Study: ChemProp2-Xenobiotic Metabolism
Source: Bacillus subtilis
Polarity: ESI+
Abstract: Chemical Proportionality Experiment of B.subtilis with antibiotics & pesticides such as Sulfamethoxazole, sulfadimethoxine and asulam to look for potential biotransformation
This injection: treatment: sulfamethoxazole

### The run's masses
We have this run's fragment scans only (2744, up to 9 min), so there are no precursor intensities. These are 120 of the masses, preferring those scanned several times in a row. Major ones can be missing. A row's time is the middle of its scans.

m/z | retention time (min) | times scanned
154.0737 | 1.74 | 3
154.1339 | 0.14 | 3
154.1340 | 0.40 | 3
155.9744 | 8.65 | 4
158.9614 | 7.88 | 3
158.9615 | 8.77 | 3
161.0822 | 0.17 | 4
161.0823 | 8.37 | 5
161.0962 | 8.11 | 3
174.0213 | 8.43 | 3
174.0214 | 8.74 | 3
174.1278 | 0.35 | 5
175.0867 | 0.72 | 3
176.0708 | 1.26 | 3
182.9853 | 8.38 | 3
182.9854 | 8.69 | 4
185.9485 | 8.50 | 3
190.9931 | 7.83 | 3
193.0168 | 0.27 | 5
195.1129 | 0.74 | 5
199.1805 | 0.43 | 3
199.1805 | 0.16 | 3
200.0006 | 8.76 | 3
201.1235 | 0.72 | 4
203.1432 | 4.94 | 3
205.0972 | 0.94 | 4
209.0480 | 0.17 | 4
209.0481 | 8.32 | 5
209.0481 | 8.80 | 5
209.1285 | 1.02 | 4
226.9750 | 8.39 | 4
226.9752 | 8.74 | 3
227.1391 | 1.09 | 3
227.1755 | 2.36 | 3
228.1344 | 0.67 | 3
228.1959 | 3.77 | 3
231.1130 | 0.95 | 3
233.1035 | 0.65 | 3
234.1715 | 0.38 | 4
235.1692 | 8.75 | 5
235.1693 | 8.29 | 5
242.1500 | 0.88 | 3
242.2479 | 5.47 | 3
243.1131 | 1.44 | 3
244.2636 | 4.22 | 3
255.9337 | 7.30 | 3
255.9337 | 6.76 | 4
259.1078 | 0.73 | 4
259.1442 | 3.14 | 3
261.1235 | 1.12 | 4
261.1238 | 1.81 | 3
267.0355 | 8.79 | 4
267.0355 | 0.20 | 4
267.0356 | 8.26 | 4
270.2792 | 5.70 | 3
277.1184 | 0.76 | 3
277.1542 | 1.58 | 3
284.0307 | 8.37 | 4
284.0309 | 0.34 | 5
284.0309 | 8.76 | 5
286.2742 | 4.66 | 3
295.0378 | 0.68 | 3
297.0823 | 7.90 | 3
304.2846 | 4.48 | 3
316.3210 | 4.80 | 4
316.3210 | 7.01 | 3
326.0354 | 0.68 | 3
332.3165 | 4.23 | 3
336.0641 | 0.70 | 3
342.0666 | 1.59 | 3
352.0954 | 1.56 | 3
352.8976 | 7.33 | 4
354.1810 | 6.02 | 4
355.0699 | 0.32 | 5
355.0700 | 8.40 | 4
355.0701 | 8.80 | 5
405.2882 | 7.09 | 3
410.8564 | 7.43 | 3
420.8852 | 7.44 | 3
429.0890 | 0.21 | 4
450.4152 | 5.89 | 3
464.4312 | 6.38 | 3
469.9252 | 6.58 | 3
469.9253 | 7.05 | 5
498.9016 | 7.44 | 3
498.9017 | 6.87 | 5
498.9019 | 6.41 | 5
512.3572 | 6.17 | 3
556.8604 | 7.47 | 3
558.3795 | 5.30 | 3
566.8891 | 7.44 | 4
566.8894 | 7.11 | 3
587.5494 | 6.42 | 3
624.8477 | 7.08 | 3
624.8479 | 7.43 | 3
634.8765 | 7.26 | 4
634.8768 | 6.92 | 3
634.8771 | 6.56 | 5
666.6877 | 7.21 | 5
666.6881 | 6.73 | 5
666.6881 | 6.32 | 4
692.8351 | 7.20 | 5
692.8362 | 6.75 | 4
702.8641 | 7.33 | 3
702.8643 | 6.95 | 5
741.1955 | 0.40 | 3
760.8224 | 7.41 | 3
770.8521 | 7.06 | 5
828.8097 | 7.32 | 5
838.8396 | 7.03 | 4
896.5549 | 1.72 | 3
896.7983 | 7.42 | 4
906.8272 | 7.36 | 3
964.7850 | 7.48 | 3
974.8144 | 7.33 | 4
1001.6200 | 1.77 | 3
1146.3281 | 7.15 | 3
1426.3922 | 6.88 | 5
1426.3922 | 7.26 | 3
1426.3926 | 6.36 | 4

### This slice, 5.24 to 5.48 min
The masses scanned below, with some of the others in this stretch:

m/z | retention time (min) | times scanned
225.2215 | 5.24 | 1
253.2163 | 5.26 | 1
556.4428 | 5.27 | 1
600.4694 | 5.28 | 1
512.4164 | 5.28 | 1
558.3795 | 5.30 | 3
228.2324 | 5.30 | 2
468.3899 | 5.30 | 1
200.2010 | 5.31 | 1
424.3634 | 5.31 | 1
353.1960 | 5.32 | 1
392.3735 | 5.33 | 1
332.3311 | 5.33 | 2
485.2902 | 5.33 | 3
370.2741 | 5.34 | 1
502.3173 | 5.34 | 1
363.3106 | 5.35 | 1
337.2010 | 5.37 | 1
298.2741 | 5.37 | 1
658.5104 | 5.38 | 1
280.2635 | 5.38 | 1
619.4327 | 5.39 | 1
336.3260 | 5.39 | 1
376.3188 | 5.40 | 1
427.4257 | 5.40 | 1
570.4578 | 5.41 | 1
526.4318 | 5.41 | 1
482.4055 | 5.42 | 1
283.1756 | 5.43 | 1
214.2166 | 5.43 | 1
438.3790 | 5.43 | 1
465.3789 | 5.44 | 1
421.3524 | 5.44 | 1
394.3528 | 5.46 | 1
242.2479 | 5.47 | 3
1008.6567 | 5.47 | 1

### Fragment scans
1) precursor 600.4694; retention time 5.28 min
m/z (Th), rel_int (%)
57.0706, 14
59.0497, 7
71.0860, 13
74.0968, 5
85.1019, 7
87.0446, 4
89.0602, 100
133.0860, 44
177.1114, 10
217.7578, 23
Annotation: Ion formula C30H66NO10+; adduct and structure open. Confidence 1.00. Class: Organooxygen compounds.
Peaks:
  57.0706 C4H9+
  59.0497 C3H7O+
  71.0860 C5H11+
  85.1019 C6H13+
  87.0446 C4H7O2+
  89.0602 C4H9O2+
  133.0860 C6H13O3+

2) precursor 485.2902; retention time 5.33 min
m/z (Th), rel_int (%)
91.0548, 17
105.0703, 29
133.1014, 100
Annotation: [M+H]+ of C29H40O6, probably CCCc1ccc(C2OC(C(O)CO)C3OC(c4ccc(CCC)cc4)OC(CCC)C3O2)cc1. Confidence 0.87.
Peaks:
  91.0548 C7H7+ benzyl/tropylium
  105.0703 C8H9+
  133.1014 C10H13+
Ranked candidates for C29H40O6 [M+H]+:
  CCCc1ccc(C2OC(C(O)CO)C3OC(c4ccc(CCC)cc4)OC(CCC)C3O2)cc1 0.87
  not listed 0.13

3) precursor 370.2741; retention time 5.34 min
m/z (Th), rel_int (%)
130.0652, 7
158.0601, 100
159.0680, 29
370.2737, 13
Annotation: Level 4: C24H35NO2 | [M+H]+.
Peaks:
  130.0652 C9H8N+
  158.0601 C10H8NO+
  159.0680 C10H9NO+•
  370.2737 C24H36NO2+ (precursor)

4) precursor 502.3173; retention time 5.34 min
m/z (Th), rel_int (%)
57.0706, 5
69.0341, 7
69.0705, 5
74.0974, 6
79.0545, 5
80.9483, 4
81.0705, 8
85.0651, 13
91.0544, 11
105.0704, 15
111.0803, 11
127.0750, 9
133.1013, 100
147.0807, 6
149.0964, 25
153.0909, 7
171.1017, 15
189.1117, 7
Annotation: Appears at about the same time as scan 2, and the two masses fit one molecule, C29H40O6, as [M+H]+ there and [M+NH4]+ here. That would make the ion C29H44NO6+.
Peaks:
  57.0706 C4H9+
  69.0341 C4H5O+
  69.0705 C5H9+
  79.0545 C6H7+
  81.0705 C6H9+
  85.0651 C5H9O+
  91.0544 C7H7+
  105.0704 C8H9+
  111.0803 C7H11O+
  127.0750 C7H11O2+
  133.1013 C10H13+
  147.0807 C10H11O+
  149.0964 C10H13O+
  153.0909 C9H13O2+
  171.1017 C9H15O3+
  189.1117 C9H17O4+

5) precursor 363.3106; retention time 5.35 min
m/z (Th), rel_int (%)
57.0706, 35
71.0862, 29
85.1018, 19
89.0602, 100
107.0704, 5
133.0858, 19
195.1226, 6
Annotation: [M+H]+ of C20H42O5; probably 3,6,9,12-Tetraoxatetracosan-1-ol, CCCCCCCCCCCCOCCOCCOCCOCCO or a near isomer. Confidence 0.89.
Peaks:
  57.0706 C4H9+
  71.0862 C5H11+
  85.1018 C6H13+
  107.0704 C4H11O3+
  195.1226 C8H19O5+

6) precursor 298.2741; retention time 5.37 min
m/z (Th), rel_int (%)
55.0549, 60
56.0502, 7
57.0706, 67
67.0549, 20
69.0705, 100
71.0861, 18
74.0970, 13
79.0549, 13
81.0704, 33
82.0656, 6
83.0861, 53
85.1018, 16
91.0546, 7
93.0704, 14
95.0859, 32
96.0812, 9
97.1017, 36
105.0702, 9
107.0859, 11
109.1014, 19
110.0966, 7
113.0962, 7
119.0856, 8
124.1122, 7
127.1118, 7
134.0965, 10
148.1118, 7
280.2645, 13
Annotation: Ion formula C18H36NO2+; adduct and structure open. Confidence 1.00.
Peaks:
  55.0549 C4H7+
  57.0706 C4H9+
  67.0549 C5H7+
  69.0705 C5H9+
  71.0861 C5H11+
  79.0549 C6H7+
  81.0704 C6H9+
  83.0861 C6H11+
  85.1018 C6H13+
  91.0546 C7H7+
  93.0704 C7H9+
  95.0859 C7H11+
  97.1017 C7H13+
  105.0702 C8H9+
  107.0859 C8H11+
  109.1014 C8H13+
  113.0962 C7H13O+
  119.0856 C9H11+
  127.1118 C8H15O+
  280.2645 C18H34NO+ (H2O lost)

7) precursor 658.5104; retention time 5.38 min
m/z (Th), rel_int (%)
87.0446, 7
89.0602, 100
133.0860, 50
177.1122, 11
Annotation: C33H72NO11+; most likely C33H68O11 as [M+NH4]+. No structure assigned. Confidence 0.78. Class: Organooxygen compounds.
Peaks:
  87.0446 C4H7O2+
  89.0602 C4H9O2+
  133.0860 C6H13O3+
  177.1122 C8H17O4+
Ranked candidates for C33H68O11 [M+NH4]+:
  C13-Alcohol-10-ethoxylate, CCCCCCCCCCCCCOCCOCCOCCOCCOCCOCCOCCOCCOCCOCCO 0.23
  CCCCCCCCCCCC(C)OCCOCCOCCOCCOCCOCCOCCOCCOCCOCCO 0.20
  CC(C)CCCCCCCCCCOCCOCCOCCOCCOCCOCCOCCOCCOCCOCCO 0.05
  not listed 0.52

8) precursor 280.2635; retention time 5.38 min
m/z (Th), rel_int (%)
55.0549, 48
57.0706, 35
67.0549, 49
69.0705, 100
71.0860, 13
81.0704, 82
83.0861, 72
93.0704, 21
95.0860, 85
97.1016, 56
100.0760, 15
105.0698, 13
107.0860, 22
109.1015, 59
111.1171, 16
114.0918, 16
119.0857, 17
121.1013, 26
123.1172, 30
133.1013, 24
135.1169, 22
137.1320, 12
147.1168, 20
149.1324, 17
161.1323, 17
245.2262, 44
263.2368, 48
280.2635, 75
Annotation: Tentatively the lipid FA 18:2 amide (C18H33NO, [M+H]+). Confidence 0.66.
Peaks:
  55.0549 C4H7+
  57.0706 C4H9+
  67.0549 C5H7+
  69.0705 C5H9+
  71.0860 C5H11+
  81.0704 C6H9+
  83.0861 C6H11+
  93.0704 C7H9+
  95.0860 C7H11+
  97.1016 C7H13+
  100.0760 C5H10NO+
  105.0698 C8H9+
  107.0860 C8H11+
  109.1015 C8H13+
  111.1171 C8H15+
  114.0918 C6H12NO+
  119.0857 C9H11+
  121.1013 C9H13+
  123.1172 C9H15+
  133.1013 C10H13+
  135.1169 C10H15+
  137.1320 C10H17+
  147.1168 C11H15+
  149.1324 C11H17+
  245.2262 C18H29+ (H2O + NH3 lost)
  263.2368 C18H31O+ (NH3 lost)
  280.2635 C18H34NO+ (precursor)

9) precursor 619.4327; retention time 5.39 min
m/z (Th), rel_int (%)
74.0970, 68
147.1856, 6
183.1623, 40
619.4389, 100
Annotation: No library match. Tentative formulas, best first: C35H59N2O7+ 0.08. Fragments with one fitting formula: 74.0970 C4H12N+.

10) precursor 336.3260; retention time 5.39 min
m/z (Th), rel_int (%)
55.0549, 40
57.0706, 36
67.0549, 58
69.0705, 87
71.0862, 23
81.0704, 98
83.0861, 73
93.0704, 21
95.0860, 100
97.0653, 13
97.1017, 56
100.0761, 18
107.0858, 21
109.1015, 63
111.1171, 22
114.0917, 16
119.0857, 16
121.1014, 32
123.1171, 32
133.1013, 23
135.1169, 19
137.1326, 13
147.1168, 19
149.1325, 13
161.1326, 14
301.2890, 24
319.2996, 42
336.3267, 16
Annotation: Tentatively the lipid FA 22:2 amide (C22H41NO, [M+H]+). Confidence 0.61.
Peaks:
  55.0549 C4H7+
  57.0706 C4H9+
  67.0549 C5H7+
  69.0705 C5H9+
  71.0862 C5H11+
  81.0704 C6H9+
  83.0861 C6H11+
  93.0704 C7H9+
  95.0860 C7H11+
  97.0653 C6H9O+
  97.1017 C7H13+
  100.0761 C5H10NO+
  107.0858 C8H11+
  109.1015 C8H13+
  111.1171 C8H15+
  114.0917 C6H12NO+
  119.0857 C9H11+
  121.1014 C9H13+
  123.1171 C9H15+
  133.1013 C10H13+
  135.1169 C10H15+
  137.1326 C10H17+
  147.1168 C11H15+
  149.1325 C11H17+
  161.1326 C12H17+
  301.2890 C22H37+ (H2O + NH3 lost)
  319.2996 C22H39O+ (NH3 lost)
  336.3267 C22H42NO+ (precursor)

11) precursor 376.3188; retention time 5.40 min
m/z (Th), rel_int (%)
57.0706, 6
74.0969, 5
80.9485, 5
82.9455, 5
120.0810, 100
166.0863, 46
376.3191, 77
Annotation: Tentative composition C22H43NNaO2+. Another ion of the same compound would help confirm this. Confidence 0.81.
Peaks:
  57.0706 C4H9+
  74.0969 C4H12N+
  120.0810 C8H10N+
  376.3191 C22H43NNaO2+ (precursor)

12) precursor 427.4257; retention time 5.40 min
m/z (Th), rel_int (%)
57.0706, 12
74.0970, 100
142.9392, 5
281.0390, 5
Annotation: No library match. Tentative formulas, best first: C26H55N2O2+ 0.32. Fragments with one fitting formula: 74.0970 C4H12N+.

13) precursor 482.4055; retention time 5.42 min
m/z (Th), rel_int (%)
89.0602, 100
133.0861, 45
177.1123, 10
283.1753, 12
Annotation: C25H56NO7+; most likely C25H52O7 as [M+NH4]+. No structure assigned. Confidence 0.89.
Peaks:
  283.1753 C12H27O7+
Ranked candidates for C25H52O7 [M+NH4]+:
  CCCCCCCCCCCCCOCCOCCOCCOCCOCCOCCO 0.27
  CCCCCCCCCCCC(C)OCCOCCOCCOCCOCCOCCO (in silico) 0.08
  not listed 0.65

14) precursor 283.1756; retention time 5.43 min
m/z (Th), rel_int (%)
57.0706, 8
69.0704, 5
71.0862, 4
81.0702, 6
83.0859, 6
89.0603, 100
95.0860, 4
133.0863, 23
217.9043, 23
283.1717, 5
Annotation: Ion formula C12H27O7+; adduct and structure open. Possibly formed in the source. Confidence 1.00.
Peaks:
  57.0706 C4H9+
  69.0704 C5H9+
  71.0862 C5H11+
  81.0702 C6H9+
  83.0859 C6H11+
  89.0603 C4H9O2+
  95.0860 C7H11+
  133.0863 C6H13O3+

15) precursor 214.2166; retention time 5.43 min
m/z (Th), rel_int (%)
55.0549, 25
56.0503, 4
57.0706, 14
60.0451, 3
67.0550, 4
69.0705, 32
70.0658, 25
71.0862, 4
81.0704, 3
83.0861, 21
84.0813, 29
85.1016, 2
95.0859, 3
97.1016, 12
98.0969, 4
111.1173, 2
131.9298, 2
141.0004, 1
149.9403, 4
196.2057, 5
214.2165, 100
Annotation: C13H28NO+; most likely C13H27NO as [M+H]+. No structure assigned. Confidence 0.79.
Peaks:
  55.0549 C4H7+
  56.0503 C3H6N+
  57.0706 C4H9+
  60.0451 C2H6NO+
  67.0550 C5H7+
  69.0705 C5H9+
  70.0658 C4H8N+
  71.0862 C5H11+
  81.0704 C6H9+
  83.0861 C6H11+
  84.0813 C5H10N+
  85.1016 C6H13+
  95.0859 C7H11+
  97.1016 C7H13+
  98.0969 C6H12N+
  111.1173 C8H15+
  196.2057 C13H26N+ (H2O lost)
  214.2165 C13H28NO+ (precursor)

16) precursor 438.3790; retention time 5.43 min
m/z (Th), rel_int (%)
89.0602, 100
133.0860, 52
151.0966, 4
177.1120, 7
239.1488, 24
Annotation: C23H52NO6+; most likely C23H48O6 as [M+NH4]+. No structure assigned. Confidence 0.89. Class: Organooxygen compounds.
Peaks:
  151.0966 C6H15O4+
  239.1488 C10H23O6+
Ranked candidates for C23H48O6 [M+NH4]+:
  2-[2-[2-[2-(2-tridecoxyethoxy)ethoxy]ethoxy]ethoxy]ethanol, CCCCCCCCCCCCCOCCOCCOCCOCCOCCO 0.20
  CCCCCCCCCCCC(C)OCCOCCOCCOCCOCCO (in silico) 0.11
  not listed 0.69

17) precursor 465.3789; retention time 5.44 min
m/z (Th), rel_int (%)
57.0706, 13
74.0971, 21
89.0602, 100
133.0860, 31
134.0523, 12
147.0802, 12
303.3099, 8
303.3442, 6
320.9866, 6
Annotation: Elutes with scan 13, and together they fit one molecule, C25H52O7, as [M+NH4]+ there and [M+H]+ here. The ion is then C25H53O7+.
Peaks:
  57.0706 C4H9+
  147.0802 C10H11O+
Ranked candidates for C25H52O7 [M+H]+:
  CCCCCCCCCCCCCOCCOCCOCCOCCOCCOCCO 0.51
  CC(C)CCCCCCCCCCOCCOCCOCCOCCOCCOCCO 0.04
  not listed 0.45

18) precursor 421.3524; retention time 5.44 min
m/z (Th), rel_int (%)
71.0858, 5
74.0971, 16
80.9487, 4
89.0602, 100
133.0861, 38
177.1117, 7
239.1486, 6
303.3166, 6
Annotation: Comes out with scan 16, and the two masses fit one molecule, C23H48O6, as [M+NH4]+ there and [M+H]+ here. So this ion is probably C23H49O6+.
Peaks:
  71.0858 C5H11+
  239.1486 C10H23O6+
Ranked candidates for C23H48O6 [M+H]+:
  2-[2-[2-[2-(2-tridecoxyethoxy)ethoxy]ethoxy]ethoxy]ethanol, CCCCCCCCCCCCCOCCOCCOCCOCCOCCO 0.48
  not listed 0.52

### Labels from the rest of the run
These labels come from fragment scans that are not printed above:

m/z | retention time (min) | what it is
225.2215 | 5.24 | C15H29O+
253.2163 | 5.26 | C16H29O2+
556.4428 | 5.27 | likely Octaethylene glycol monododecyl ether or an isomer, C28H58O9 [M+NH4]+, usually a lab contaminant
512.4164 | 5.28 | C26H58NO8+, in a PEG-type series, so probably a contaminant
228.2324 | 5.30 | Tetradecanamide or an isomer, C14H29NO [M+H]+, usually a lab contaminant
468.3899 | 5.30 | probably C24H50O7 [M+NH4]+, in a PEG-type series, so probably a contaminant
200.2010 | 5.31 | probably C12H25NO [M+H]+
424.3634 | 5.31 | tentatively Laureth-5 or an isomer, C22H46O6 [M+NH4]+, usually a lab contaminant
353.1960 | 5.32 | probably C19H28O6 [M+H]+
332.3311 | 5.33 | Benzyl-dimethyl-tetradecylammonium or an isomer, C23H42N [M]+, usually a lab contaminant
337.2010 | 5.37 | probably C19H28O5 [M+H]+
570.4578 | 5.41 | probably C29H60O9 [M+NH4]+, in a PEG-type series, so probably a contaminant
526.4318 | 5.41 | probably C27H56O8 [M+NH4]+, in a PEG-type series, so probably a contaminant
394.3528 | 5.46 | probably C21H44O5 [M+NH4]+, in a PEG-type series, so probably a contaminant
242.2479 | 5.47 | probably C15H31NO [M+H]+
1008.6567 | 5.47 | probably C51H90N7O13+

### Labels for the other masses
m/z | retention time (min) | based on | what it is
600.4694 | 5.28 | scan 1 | C30H66NO10+, in a PEG-type series, so probably a contaminant
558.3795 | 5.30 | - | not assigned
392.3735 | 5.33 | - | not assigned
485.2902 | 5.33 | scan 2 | likely CCCc1ccc(C2OC(C(O)CO)C3OC(c4ccc(CCC)cc4)OC(CCC)C3O2)cc1, C29H40O6 [M+H]+
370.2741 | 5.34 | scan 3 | probably C24H35NO2 [M+H]+
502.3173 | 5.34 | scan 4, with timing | probably [M+NH4]+ of the molecule that gives 485.2902 (C29H40O6)
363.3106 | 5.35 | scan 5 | likely 3,6,9,12-Tetraoxatetracosan-1-ol or an isomer, C20H42O5 [M+H]+, usually a lab contaminant
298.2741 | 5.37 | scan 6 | C18H36NO2+
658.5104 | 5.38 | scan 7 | probably C33H68O11 [M+NH4]+
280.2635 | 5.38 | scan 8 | tentatively FA 18:2 amide, C18H33NO [M+H]+
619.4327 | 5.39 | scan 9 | not assigned
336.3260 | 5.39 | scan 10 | tentatively FA 22:2 amide, C22H41NO [M+H]+, usually a lab contaminant
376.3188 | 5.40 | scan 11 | tentatively C22H43NNaO2+
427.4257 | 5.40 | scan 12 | not assigned
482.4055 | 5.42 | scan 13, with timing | probably [M+NH4]+ of the molecule that gives 465.3789 (C25H52O7)
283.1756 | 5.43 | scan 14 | C12H27O7+
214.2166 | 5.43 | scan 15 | probably C13H27NO [M+H]+
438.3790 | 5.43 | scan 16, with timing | probably [M+NH4]+ of the molecule that gives 421.3524 (C23H48O6)
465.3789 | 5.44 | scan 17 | probably C25H52O7 [M+H]+
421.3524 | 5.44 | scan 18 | probably C23H48O6 [M+H]+

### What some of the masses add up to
- At 5.33 min, 2 masses probably come from one molecule, likely CCCc1ccc(C2OC(C(O)CO)C3OC(c4ccc(CCC)cc4)OC(CCC)C3O2)cc1 (C29H40O6): 485.2902 [M+H]+ and 502.3173 [M+NH4]+.
- At 5.44 min, 2 masses probably come from one molecule, C25H52O7: 465.3789 [M+H]+ and 482.4055 [M+NH4]+.
- At 5.44 min, 2 masses probably come from one molecule, C23H48O6: 421.3524 [M+H]+ and 438.3790 [M+NH4]+.